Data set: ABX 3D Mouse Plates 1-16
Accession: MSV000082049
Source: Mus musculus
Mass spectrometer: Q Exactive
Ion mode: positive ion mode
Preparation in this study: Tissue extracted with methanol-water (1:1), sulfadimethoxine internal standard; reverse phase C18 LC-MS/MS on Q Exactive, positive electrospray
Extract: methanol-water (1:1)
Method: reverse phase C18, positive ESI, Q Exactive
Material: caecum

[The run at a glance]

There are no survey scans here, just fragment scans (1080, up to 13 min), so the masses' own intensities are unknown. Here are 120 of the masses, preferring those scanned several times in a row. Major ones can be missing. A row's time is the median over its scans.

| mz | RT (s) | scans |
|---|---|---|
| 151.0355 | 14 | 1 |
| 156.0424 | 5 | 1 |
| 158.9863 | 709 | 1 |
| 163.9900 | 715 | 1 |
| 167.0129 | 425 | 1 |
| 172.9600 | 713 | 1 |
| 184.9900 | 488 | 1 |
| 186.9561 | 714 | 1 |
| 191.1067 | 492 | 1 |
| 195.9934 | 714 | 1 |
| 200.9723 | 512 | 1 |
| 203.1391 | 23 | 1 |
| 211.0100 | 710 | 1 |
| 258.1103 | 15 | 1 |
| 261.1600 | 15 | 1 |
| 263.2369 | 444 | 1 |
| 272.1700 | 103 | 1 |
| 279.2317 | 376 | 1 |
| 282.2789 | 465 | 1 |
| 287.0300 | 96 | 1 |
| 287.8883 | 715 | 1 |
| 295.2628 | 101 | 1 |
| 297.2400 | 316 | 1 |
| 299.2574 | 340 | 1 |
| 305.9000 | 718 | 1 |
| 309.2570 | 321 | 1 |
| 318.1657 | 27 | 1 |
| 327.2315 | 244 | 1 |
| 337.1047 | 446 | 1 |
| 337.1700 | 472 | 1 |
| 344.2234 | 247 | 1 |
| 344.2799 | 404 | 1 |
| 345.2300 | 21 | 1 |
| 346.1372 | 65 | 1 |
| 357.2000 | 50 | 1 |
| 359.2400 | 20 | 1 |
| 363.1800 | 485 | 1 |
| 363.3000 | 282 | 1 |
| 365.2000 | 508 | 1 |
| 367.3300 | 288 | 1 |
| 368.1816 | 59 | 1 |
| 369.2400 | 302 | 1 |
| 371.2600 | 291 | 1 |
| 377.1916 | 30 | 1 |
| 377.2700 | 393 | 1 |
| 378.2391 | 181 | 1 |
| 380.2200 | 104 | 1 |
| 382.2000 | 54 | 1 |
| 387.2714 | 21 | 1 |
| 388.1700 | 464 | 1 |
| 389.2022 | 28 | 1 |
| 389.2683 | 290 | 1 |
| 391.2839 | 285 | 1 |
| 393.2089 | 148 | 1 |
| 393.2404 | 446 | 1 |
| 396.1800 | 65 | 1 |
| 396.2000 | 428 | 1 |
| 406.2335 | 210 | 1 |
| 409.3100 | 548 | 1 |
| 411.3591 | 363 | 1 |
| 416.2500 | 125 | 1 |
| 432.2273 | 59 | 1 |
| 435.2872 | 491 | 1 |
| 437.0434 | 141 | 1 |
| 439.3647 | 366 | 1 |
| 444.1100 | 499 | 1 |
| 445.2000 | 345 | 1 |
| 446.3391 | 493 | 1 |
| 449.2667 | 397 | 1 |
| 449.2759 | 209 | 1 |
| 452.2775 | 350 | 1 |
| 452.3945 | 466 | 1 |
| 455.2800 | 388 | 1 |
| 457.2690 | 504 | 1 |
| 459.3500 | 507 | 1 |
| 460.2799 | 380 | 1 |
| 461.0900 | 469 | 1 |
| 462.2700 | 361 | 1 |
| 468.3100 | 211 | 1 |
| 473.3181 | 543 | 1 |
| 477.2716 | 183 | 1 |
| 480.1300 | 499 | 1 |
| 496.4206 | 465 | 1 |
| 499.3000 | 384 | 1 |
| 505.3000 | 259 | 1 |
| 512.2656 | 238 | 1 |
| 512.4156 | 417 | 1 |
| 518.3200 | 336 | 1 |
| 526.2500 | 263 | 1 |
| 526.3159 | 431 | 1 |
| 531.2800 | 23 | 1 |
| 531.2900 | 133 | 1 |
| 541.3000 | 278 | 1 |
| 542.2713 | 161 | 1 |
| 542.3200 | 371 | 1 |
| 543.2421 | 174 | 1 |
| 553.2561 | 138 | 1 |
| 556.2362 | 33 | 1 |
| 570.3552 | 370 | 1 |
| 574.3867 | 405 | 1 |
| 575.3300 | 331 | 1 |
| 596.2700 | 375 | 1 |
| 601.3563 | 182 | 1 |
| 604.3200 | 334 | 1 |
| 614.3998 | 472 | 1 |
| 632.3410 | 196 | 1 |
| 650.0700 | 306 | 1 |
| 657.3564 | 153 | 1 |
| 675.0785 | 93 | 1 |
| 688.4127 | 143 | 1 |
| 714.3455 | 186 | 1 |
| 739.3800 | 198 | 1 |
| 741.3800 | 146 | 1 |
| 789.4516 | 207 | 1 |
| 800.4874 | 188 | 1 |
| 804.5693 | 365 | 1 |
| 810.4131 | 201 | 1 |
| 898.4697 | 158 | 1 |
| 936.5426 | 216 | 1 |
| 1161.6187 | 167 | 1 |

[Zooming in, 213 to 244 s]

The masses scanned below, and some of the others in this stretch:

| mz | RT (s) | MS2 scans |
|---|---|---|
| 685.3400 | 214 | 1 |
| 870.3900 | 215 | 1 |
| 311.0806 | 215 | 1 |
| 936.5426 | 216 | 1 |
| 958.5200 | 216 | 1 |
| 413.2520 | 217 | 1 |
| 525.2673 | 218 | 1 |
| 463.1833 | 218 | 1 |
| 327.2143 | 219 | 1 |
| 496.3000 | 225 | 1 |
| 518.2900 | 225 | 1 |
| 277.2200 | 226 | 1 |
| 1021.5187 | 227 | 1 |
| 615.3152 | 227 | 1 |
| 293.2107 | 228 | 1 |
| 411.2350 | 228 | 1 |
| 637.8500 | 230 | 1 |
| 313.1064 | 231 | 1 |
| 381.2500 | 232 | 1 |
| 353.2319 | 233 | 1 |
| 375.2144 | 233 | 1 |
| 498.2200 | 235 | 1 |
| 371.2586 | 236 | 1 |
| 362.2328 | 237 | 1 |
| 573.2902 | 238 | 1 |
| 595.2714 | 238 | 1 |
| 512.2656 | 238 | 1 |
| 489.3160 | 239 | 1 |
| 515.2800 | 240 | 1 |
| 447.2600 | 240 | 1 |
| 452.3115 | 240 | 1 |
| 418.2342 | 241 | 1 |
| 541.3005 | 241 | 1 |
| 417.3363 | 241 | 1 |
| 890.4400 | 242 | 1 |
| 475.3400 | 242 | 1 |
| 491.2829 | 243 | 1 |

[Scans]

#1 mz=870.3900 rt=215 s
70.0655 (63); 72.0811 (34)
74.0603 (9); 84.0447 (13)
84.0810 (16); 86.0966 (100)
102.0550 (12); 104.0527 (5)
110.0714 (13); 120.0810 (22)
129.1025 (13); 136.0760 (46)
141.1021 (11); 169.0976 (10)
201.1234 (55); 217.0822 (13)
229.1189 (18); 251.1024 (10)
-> Ion formula probably C38H60N7O14S+. Confidence 0.65.
Peak formulas, by exact mass: 70.0655 C4H8N+; 72.0811 C4H10N+; 74.0603 C3H8NO+; 84.0447 C4H6NO+; 84.0810 C5H10N+; 86.0966 C5H12N+; 102.0550 C4H8NO2+; 104.0527 C4H10NS+; 110.0714 C5H8N3+; 120.0810 C8H10N+; 129.1025 C6H13N2O+; 136.0760 C8H10NO+; 141.1021 C7H13N2O+; 169.0976 C8H13N2O2+; 201.1234 C9H17N2O3+; 217.0822 C8H13N2O5+; 251.1024 C12H15N2O4+

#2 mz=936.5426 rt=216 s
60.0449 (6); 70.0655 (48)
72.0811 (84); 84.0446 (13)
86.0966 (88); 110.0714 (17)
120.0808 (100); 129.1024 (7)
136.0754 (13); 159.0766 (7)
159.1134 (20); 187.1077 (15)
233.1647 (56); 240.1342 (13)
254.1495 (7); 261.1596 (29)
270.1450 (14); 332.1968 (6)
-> Ion formula probably C44H74N9O13+. Another ion of the same compound would help confirm this. Confidence 0.53.
Peak formulas, by exact mass: 60.0449 C2H6NO+; 70.0655 C4H8N+; 72.0811 C4H10N+; 84.0446 C4H6NO+; 86.0966 C5H12N+; 110.0714 C5H8N3+; 120.0808 C8H10N+; 129.1024 C6H13N2O+; 136.0754 C8H10NO+; 159.0766 C6H11N2O3+; 159.1134 C7H15N2O2+; 187.1077 C8H15N2O3+; 233.1647 C14H21N2O+; 240.1342 C11H18N3O3+; 254.1495 C12H20N3O3+; 261.1596 C15H21N2O2+; 270.1450 C12H20N3O4+; 332.1968 C18H26N3O3+

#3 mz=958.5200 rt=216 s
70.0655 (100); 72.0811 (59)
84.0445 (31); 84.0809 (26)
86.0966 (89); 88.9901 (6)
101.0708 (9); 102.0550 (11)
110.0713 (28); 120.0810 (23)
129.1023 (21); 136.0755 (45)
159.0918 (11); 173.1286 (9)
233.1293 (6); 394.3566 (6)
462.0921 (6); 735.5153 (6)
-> Low-mass fragments fit 173.1286 C8H17N2O2+, 159.0918 C10H11N2+, 136.0755 C8H10NO+, 129.1023 C6H13N2O+, 120.0810 C8H10N+, 110.0713 C5H8N3+, 102.0550 C4H8NO2+, 101.0708 C4H9N2O+, 86.0966 C5H12N+, 84.0809 C5H10N+, 84.0445 C4H6NO+, 72.0811 C4H10N+, 70.0655 C4H8N+. Often a marker: 136.0755 (tyrosine immonium), 120.0810 (phenylalanine immonium), 110.0713 (histidine immonium); isomers are possible.

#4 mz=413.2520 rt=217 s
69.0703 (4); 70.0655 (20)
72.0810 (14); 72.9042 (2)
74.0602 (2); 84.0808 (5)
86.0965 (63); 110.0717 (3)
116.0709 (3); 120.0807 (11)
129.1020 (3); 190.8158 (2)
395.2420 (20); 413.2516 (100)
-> Neutral losses: H2O to 395.2420. Low-mass fragments fit 129.1020 C6H13N2O+, 120.0807 C8H10N+, 86.0965 C5H12N+, 84.0808 C5H10N+, 72.0810 C4H10N+, 70.0655 C4H8N+, 69.0703 C5H9+. Often a marker: 120.0807 (phenylalanine immonium), 86.0965 (leucine or isoleucine immonium), 70.0655 (proline immonium); isomers are possible. Tentative formulas, best first: C21H34N4NaO3+, score 0.16.

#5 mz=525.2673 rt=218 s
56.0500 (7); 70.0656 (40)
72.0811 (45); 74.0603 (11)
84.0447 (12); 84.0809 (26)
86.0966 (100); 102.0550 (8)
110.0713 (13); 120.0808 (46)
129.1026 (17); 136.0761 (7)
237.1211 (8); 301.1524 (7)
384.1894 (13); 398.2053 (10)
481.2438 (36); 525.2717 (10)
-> Ion formula probably C26H38N4NaO6+. Confidence 0.65.
Peak formulas, by exact mass: 56.0500 C3H6N+; 70.0656 C4H8N+; 72.0811 C4H10N+; 74.0603 C3H8NO+; 84.0447 C4H6NO+; 84.0809 C5H10N+; 86.0966 C5H12N+; 102.0550 C4H8NO2+; 110.0713 C5H8N3+; 120.0808 C8H10N+; 129.1026 C6H13N2O+; 136.0761 C8H10NO+; 237.1211 C10H18N2NaO3+; 301.1524 C15H22N2NaO3+; 384.1894 C19H27N3NaO4+ (C7H11NO2 lost); 398.2053 C20H29N3NaO4+ (C6H9NO2 lost); 525.2717 C26H38N4NaO6+ (precursor)

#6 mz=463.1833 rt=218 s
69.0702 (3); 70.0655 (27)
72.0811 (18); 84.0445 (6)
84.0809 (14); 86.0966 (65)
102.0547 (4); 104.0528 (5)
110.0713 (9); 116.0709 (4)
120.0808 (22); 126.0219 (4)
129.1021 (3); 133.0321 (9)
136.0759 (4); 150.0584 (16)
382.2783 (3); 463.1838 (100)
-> [M+Na]+ of C24H28N2O6; best candidate, uncertain: Diferuloyl putrescine, COc1cc(C=CC(=O)NCCCCNC(=O)C=Cc2ccc(O)c(OC)c2)ccc1O. Confidence 0.64. Class: Cinnamic acids and derivatives.
Peak formulas, by exact mass: 69.0702 C5H9+; 70.0655 C4H8N+; 72.0811 C4H10N+; 84.0445 C4H6NO+; 84.0809 C5H10N+; 86.0966 C5H12N+; 102.0547 C4H8NO2+; 116.0709 C5H10NO2+; 120.0808 C8H10N+; 129.1021 C6H13N2O+; 136.0759 C8H10NO+; 463.1838 C24H28N2NaO6+ (precursor)
Structure candidates for C24H28N2O6 [M+Na]+, most likely first: 0.64 Diferuloyl putrescine, COc1cc(C=CC(=O)NCCCCNC(=O)C=Cc2ccc(O)c(OC)c2)ccc1O; 0.05 COc1ccc(C=CC(=O)NCCCCNC(=O)C=Cc2ccc(OC)c(O)c2)cc1O; 0.31 none of these

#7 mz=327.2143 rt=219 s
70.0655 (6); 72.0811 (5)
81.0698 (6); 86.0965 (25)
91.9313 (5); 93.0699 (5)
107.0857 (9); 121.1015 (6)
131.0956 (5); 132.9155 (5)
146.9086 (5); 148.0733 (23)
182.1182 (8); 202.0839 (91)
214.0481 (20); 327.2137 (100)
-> Low-mass fragments fit 121.1015 C9H13+, 107.0857 C8H11+, 93.0699 C7H9+, 86.0965 C5H12N+, 81.0698 C6H9+, 72.0811 C4H10N+, 70.0655 C4H8N+. Often a marker: 86.0965 (leucine or isoleucine immonium); isomers are possible.

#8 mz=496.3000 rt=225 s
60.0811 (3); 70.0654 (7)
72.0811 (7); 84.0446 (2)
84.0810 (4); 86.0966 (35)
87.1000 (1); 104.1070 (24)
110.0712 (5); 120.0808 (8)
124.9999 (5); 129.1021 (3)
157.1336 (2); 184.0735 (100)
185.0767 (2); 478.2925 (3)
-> Low-mass fragments fit 120.0808 C8H10N+, 104.1070 C5H14NO+, 86.0966 C5H12N+, 72.0811 C4H10N+, 70.0654 C4H8N+. Often a marker: 104.1070 (choline); isomers are possible. Tentative formulas, best first: C25H42N3O7+, score 0.21.

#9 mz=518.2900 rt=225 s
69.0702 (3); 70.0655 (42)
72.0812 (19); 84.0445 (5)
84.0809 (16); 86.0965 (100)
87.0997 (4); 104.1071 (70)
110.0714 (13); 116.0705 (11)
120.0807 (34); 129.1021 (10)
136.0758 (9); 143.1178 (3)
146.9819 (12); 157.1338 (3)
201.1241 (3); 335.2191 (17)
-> Low-mass fragments fit 136.0758 C8H10NO+, 129.1021 C6H13N2O+, 120.0807 C8H10N+, 116.0705 C5H10NO2+, 110.0714 C5H8N3+, 104.1071 C5H14NO+, 86.0965 C5H12N+, 84.0809 C5H10N+, 72.0812 C4H10N+, 70.0655 C4H8N+. Often a marker: 120.0807 (phenylalanine immonium), 104.1071 (choline), 86.0965 (leucine or isoleucine immonium); isomers are possible.

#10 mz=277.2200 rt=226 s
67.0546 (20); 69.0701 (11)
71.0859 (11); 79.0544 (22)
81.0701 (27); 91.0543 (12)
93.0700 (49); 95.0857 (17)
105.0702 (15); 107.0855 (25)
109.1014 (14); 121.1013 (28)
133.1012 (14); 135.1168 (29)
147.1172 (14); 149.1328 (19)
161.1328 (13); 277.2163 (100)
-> Low-mass fragments fit 71.0859 C5H11+, 69.0701 C5H9+, 67.0546 C5H7+. Tentative formulas, best first: C15H33O2S+, score 0.15.

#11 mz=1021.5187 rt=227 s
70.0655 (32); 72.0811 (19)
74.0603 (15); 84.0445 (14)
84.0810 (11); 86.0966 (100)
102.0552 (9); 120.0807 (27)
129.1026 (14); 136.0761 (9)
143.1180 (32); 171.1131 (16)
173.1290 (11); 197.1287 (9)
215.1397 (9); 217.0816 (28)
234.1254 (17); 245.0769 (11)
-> Ion formula probably C46H73N10O16+. Confidence 0.69.
Peak formulas, by exact mass: 70.0655 C4H8N+; 72.0811 C4H10N+; 74.0603 C3H8NO+; 84.0445 C4H6NO+; 84.0810 C5H10N+; 86.0966 C5H12N+; 102.0552 C4H8NO2+; 120.0807 C8H10N+; 129.1026 C6H13N2O+; 136.0761 C8H10NO+; 143.1180 C7H15N2O+; 171.1131 C8H15N2O2+; 173.1290 C8H17N2O2+; 197.1287 C10H17N2O2+; 215.1397 C10H19N2O3+; 217.0816 C8H13N2O5+; 234.1254 C14H18O3+•; 245.0769 C9H13N2O6+

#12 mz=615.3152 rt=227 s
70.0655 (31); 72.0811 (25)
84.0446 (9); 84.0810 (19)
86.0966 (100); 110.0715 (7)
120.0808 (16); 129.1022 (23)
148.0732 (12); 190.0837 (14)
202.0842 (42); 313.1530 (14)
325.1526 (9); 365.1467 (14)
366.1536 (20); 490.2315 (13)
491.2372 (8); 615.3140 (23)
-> [M+Na]+ of C33H44N4O6; best candidate, uncertain: Urobilinogen, CCC1=C(C)C(Cc2[nH]c(Cc3[nH]c(CC4NC(=O)C(C)=C4CC)c(C)c3CCC(=O)O)c(CCC(=O)O)c2C)NC1=O. Confidence 0.57. Class: Tetrapyrroles and derivatives.
Peak formulas, by exact mass: 70.0655 C4H8N+; 72.0811 C4H10N+; 84.0446 C4H6NO+; 84.0810 C5H10N+; 86.0966 C5H12N+; 110.0715 C5H8N3+; 120.0808 C8H10N+; 129.1022 C6H13N2O+; 148.0732 C7H11NNaO+; 190.0837 C9H13NNaO2+; 202.0842 C10H13NNaO2+; 313.1530 C16H22N2NaO3+; 325.1526 C17H22N2NaO3+; 366.1536 C16H22N4O6+•; 490.2315 C26H33N3NaO5+ (C7H11NO lost); 615.3140 C33H44N4NaO6+ (precursor)
Structure candidates for C33H44N4O6 [M+Na]+, most likely first: 0.57 Urobilinogen, CCC1=C(C)C(Cc2[nH]c(Cc3[nH]c(CC4NC(=O)C(C)=C4CC)c(C)c3CCC(=O)O)c(CCC(=O)O)c2C)NC1=O; 0.09 CCC1=C(C)C(Cc2[nH]c(Cc3[nH]c(CC4NC(=O)C(CC)=C4C)c(C)c3CCC(=O)O)c(CCC(=O)O)c2C)NC1=O; 0.34 none of these

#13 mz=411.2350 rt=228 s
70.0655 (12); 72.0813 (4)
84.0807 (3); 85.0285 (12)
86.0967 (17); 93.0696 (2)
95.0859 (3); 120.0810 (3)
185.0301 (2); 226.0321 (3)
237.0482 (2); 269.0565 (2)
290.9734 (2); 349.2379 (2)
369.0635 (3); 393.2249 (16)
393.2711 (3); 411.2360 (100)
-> Neutral losses: H2O to 393.2249. Low-mass fragments fit 120.0810 C8H10N+, 95.0859 C7H11+, 93.0696 C7H9+, 86.0967 C5H12N+, 85.0285 C4H5O2+, 84.0807 C5H10N+, 72.0813 C4H10N+, 70.0655 C4H8N+. Often a marker: 120.0810 (phenylalanine immonium), 86.0967 (leucine or isoleucine immonium), 84.0807 (lysine or pipecolate immonium); isomers are possible. Tentative formulas, best first: C17H35N2O9+, score 0.12.

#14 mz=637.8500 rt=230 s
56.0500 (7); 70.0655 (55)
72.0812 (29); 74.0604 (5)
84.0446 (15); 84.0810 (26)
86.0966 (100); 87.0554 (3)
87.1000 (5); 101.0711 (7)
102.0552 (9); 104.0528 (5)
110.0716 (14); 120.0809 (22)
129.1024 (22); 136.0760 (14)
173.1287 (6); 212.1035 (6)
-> Low-mass fragments fit 173.1287 C8H17N2O2+, 136.0760 C8H10NO+, 129.1024 C6H13N2O+, 120.0809 C8H10N+, 110.0716 C5H8N3+, 102.0552 C4H8NO2+, 101.0711 C4H9N2O+, 86.0966 C5H12N+, 84.0810 C5H10N+, 84.0446 C4H6NO+, 74.0604 C3H8NO+, 72.0812 C4H10N+, 70.0655 C4H8N+, 56.0500 C3H6N+. Often a marker: 120.0809 (phenylalanine immonium), 86.0966 (leucine or isoleucine immonium), 84.0810 (lysine or pipecolate immonium); isomers are possible.

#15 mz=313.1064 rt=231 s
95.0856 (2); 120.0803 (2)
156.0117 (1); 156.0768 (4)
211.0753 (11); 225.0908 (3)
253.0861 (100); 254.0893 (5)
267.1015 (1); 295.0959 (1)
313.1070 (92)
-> Ion formula probably C18H17O5+. Confidence 0.63.
Peak formulas, by exact mass: 211.0753 C14H11O2+ (C4H6O3 lost); 253.0861 C16H13O3+ (C2H4O2 lost); 313.1070 C18H17O5+ (precursor)
Structure candidates for C18H16O5 [M+H]+, most likely first: 0.26 Combretastatin D-1, O=C1CCc2ccc(O)c(c2)Oc2ccc(cc2)C2OC2CO1; 0.04 O=C1CCc2ccc(O)c(c2)Oc2cccc(c2)C2OC2CO1; 0.70 none of these

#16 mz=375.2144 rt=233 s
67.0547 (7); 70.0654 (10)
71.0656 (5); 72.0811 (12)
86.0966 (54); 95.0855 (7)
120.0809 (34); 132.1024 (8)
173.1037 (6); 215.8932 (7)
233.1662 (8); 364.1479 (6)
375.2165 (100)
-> Low-mass fragments fit 173.1037 C6H13N4O2+, 132.1024 C6H14NO2+, 120.0809 C8H10N+, 95.0855 C7H11+, 86.0966 C5H12N+, 72.0811 C4H10N+, 70.0654 C4H8N+, 67.0547 C5H7+. Often a marker: 120.0809 (phenylalanine immonium), 86.0966 (leucine or isoleucine immonium), 70.0654 (proline immonium); isomers are possible.

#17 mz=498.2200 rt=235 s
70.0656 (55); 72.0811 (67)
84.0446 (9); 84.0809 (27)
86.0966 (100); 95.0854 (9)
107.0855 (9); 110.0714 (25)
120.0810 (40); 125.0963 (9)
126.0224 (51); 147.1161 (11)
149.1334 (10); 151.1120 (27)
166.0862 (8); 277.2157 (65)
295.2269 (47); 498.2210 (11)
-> Low-mass fragments fit 151.1120 C10H15O+, 125.0963 C8H13O+, 120.0810 C8H10N+, 110.0714 C5H8N3+, 107.0855 C8H11+, 95.0854 C7H11+, 86.0966 C5H12N+, 84.0809 C5H10N+, 84.0446 C4H6NO+, 72.0811 C4H10N+, 70.0656 C4H8N+. Often a marker: 120.0810 (phenylalanine immonium), 110.0714 (histidine immonium), 86.0966 (leucine or isoleucine immonium); isomers are possible.

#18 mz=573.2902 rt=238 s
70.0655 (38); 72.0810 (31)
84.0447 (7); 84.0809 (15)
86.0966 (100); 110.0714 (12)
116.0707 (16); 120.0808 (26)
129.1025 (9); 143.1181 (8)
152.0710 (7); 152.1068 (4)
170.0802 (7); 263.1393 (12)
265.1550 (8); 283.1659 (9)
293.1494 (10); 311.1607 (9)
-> Low-mass fragments fit 152.0710 C8H10NO2+, 143.1181 C7H15N2O+, 129.1025 C6H13N2O+, 120.0808 C8H10N+, 116.0707 C5H10NO2+, 110.0714 C5H8N3+, 86.0966 C5H12N+, 84.0809 C5H10N+, 84.0447 C4H6NO+, 72.0810 C4H10N+, 70.0655 C4H8N+. Often a marker: 120.0808 (phenylalanine immonium), 86.0966 (leucine or isoleucine immonium), 70.0655 (proline immonium); isomers are possible.

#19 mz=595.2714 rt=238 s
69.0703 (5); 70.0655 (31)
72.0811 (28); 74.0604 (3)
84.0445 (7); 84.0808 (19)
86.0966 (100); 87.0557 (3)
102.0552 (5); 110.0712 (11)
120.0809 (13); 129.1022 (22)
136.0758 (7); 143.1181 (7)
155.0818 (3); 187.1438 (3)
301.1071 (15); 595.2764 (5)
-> Ion formula probably C26H47N2O9S2+. Another ion of the same compound would help confirm this. Confidence 0.51.
Peak formulas, by exact mass: 69.0703 C5H9+; 70.0655 C4H8N+; 72.0811 C4H10N+; 84.0445 C4H6NO+; 84.0808 C5H10N+; 86.0966 C5H12N+; 102.0552 C4H8NO2+; 120.0809 C8H10N+; 129.1022 C6H13N2O+; 136.0758 C8H10NO+; 143.1181 C7H15N2O+; 595.2764 C26H47N2O9S2+ (precursor)

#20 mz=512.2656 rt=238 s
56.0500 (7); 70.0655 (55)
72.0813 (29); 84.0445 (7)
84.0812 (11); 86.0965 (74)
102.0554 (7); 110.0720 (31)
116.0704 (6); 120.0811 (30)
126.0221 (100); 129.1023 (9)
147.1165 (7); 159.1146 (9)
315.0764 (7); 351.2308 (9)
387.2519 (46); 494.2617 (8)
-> C26H42NO7S+; most likely C26H41NO7S as [M+H]+. No structure assigned. Confidence 0.74. Class: Steroids and steroid derivatives. This scan alone may not settle the call.
Peak formulas, by exact mass: 56.0500 C3H6N+; 70.0655 C4H8N+; 72.0813 C4H10N+; 84.0445 C4H6NO+; 84.0812 C5H10N+; 86.0965 C5H12N+; 102.0554 C4H8NO2+; 116.0704 C5H10NO2+; 120.0811 C8H10N+; 126.0221 C2H8NO3S+; 147.1165 C11H15+

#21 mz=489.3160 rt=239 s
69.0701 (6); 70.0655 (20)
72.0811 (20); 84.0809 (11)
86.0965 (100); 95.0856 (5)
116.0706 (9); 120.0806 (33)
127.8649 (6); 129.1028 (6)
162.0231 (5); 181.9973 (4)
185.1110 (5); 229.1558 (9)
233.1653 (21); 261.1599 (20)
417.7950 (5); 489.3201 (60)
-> Low-mass fragments fit 129.1028 C6H13N2O+, 120.0806 C8H10N+, 116.0706 C5H10NO2+, 95.0856 C7H11+, 86.0965 C5H12N+, 84.0809 C5H10N+, 72.0811 C4H10N+, 70.0655 C4H8N+, 69.0701 C5H9+. Often a marker: 120.0806 (phenylalanine immonium), 86.0965 (leucine or isoleucine immonium), 70.0655 (proline immonium); isomers are possible. Tentative formulas, best first: C24H45N2O8+, score 0.24.

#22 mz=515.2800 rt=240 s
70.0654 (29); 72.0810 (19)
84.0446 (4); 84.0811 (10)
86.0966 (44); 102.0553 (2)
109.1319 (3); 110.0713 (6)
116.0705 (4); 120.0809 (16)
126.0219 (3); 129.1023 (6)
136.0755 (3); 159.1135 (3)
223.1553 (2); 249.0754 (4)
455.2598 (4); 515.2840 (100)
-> Low-mass fragments fit 159.1135 C7H15N2O2+, 136.0755 C8H10NO+, 129.1023 C6H13N2O+, 120.0809 C8H10N+, 116.0705 C5H10NO2+, 110.0713 C5H8N3+, 102.0553 C4H8NO2+, 86.0966 C5H12N+, 84.0811 C5H10N+, 84.0446 C4H6NO+, 72.0810 C4H10N+, 70.0654 C4H8N+. Often a marker: 120.0809 (phenylalanine immonium), 86.0966 (leucine or isoleucine immonium), 84.0811 (lysine or pipecolate immonium); isomers are possible.

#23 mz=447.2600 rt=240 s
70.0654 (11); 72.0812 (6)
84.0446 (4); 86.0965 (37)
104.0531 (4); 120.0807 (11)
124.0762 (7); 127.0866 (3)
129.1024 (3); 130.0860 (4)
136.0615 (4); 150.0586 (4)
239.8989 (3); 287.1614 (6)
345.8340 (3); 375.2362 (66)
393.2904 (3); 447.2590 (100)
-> Ion formula probably C23H35N4O5+. Another ion of the same compound would help confirm this.

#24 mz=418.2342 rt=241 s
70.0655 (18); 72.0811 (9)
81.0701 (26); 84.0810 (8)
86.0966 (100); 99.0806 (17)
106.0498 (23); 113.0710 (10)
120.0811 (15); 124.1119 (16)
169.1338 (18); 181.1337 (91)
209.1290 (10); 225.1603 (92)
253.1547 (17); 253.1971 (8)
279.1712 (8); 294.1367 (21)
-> Ion formula probably C22H32N3O5+. This spectrum alone may not be enough to confirm it. Confidence 0.55.
Peak formulas, by exact mass: 70.0655 C4H8N+; 72.0811 C4H10N+; 81.0701 C6H9+; 84.0810 C5H10N+; 86.0966 C5H12N+; 99.0806 C6H11O+; 106.0498 C3H8NO3+; 113.0710 C5H9N2O+; 120.0811 C8H10N+; 124.1119 C8H14N+; 169.1338 C9H17N2O+; 181.1337 C10H17N2O+; 209.1290 C11H17N2O2+; 225.1603 C12H21N2O2+ (C10H11NO3 lost); 253.1547 C13H21N2O3+ (C9H11NO2 lost); 279.1712 C15H23N2O3+ (C7H9NO2 lost)

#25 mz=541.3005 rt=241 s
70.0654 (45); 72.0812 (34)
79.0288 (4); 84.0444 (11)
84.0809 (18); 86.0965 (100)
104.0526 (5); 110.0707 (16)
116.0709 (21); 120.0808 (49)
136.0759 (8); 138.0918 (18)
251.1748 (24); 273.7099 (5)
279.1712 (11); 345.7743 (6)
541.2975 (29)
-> Ion formula probably C29H41N4O6+. This scan alone may not settle the call. Confidence 0.71.
Peak formulas, by exact mass: 70.0654 C4H8N+; 72.0812 C4H10N+; 79.0288 C4H3N2+; 84.0444 C4H6NO+; 84.0809 C5H10N+; 86.0965 C5H12N+; 110.0707 C5H8N3+; 116.0709 C5H10NO2+; 120.0808 C8H10N+; 136.0759 C8H10NO+; 138.0918 C8H12NO+; 251.1748 C14H23N2O2+; 279.1712 C15H23N2O3+; 541.2975 C29H41N4O6+ (precursor)

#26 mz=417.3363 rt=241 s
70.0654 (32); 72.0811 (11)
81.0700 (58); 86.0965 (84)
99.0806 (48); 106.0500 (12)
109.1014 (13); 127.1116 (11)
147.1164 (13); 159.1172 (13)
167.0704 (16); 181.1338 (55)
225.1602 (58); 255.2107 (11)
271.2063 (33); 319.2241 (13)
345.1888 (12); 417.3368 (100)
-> Low-mass fragments fit 159.1172 C12H15+, 147.1164 C11H15+, 127.1116 C8H15O+, 109.1014 C8H13+, 106.0500 C3H8NO3+, 99.0806 C6H11O+, 86.0965 C5H12N+, 81.0700 C6H9+, 72.0811 C4H10N+, 70.0654 C4H8N+. Often a marker: 86.0965 (leucine or isoleucine immonium), 70.0654 (proline immonium); isomers are possible.

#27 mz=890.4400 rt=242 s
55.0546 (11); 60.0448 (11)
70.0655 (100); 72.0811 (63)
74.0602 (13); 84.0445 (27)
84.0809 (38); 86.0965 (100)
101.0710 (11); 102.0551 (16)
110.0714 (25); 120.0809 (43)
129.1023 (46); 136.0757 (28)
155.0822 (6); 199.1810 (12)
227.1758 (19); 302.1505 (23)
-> Low-mass fragments fit 155.0822 C7H11N2O2+, 136.0757 C8H10NO+, 129.1023 C6H13N2O+, 120.0809 C8H10N+, 110.0714 C5H8N3+, 102.0551 C4H8NO2+, 101.0710 C4H9N2O+, 86.0965 C5H12N+, 84.0809 C5H10N+, 84.0445 C4H6NO+, 74.0602 C3H8NO+, 72.0811 C4H10N+, 70.0655 C4H8N+, 60.0448 C2H6NO+, 55.0546 C4H7+. Often a marker: 136.0757 (tyrosine immonium), 120.0809 (phenylalanine immonium), 110.0714 (histidine immonium); isomers are possible.

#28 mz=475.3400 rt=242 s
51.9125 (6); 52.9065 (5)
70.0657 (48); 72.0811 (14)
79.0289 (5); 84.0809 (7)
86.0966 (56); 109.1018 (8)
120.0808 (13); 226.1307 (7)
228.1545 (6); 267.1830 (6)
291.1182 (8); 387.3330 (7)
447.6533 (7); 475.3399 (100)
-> Low-mass fragments fit 120.0808 C8H10N+, 109.1018 C8H13+, 86.0966 C5H12N+, 84.0809 C5H10N+, 79.0289 C4H3N2+, 72.0811 C4H10N+, 70.0657 C4H8N+. Often a marker: 120.0808 (phenylalanine immonium), 86.0966 (leucine or isoleucine immonium), 70.0657 (proline immonium); isomers are possible.

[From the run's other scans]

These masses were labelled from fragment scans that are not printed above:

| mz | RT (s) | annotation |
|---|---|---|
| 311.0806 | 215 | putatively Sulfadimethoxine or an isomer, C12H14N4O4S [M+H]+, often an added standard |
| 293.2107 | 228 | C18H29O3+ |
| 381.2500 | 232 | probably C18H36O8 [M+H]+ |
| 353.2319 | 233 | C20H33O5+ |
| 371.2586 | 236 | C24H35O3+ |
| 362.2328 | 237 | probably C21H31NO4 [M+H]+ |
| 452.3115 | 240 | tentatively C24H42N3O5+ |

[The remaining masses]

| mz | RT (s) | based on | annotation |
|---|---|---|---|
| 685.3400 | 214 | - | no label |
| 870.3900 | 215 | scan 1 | tentatively C38H60N7O14S+ |
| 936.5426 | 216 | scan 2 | tentatively C44H74N9O13+ |
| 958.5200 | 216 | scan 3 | no label |
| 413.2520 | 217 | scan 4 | no label |
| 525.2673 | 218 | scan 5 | tentatively C26H38N4NaO6+ |
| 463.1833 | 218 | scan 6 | tentatively Diferuloyl putrescine, C24H28N2O6 [M+Na]+ |
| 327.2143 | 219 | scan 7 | no label |
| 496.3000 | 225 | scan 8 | no label |
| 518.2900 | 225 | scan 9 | no label |
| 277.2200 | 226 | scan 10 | no label |
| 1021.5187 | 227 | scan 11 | tentatively C46H73N10O16+ |
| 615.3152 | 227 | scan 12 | tentatively Urobilinogen, C33H44N4O6 [M+Na]+ |
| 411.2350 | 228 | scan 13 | no label |
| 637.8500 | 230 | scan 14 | no label |
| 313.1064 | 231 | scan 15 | tentatively C18H17O5+ |
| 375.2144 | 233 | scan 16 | no label |
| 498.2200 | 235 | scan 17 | no label |
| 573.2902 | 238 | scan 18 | no label |
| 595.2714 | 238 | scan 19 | tentatively C26H47N2O9S2+ |
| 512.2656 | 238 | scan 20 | probably C26H41NO7S [M+H]+ |
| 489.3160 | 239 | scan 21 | no label |
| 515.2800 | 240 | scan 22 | no label |
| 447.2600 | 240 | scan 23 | tentatively C23H35N4O5+ |
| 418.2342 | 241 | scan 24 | tentatively C22H32N3O5+ |
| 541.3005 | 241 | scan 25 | tentatively C29H41N4O6+ |
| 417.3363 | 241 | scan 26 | no label |
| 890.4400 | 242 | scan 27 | no label |
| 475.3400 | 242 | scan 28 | no label |
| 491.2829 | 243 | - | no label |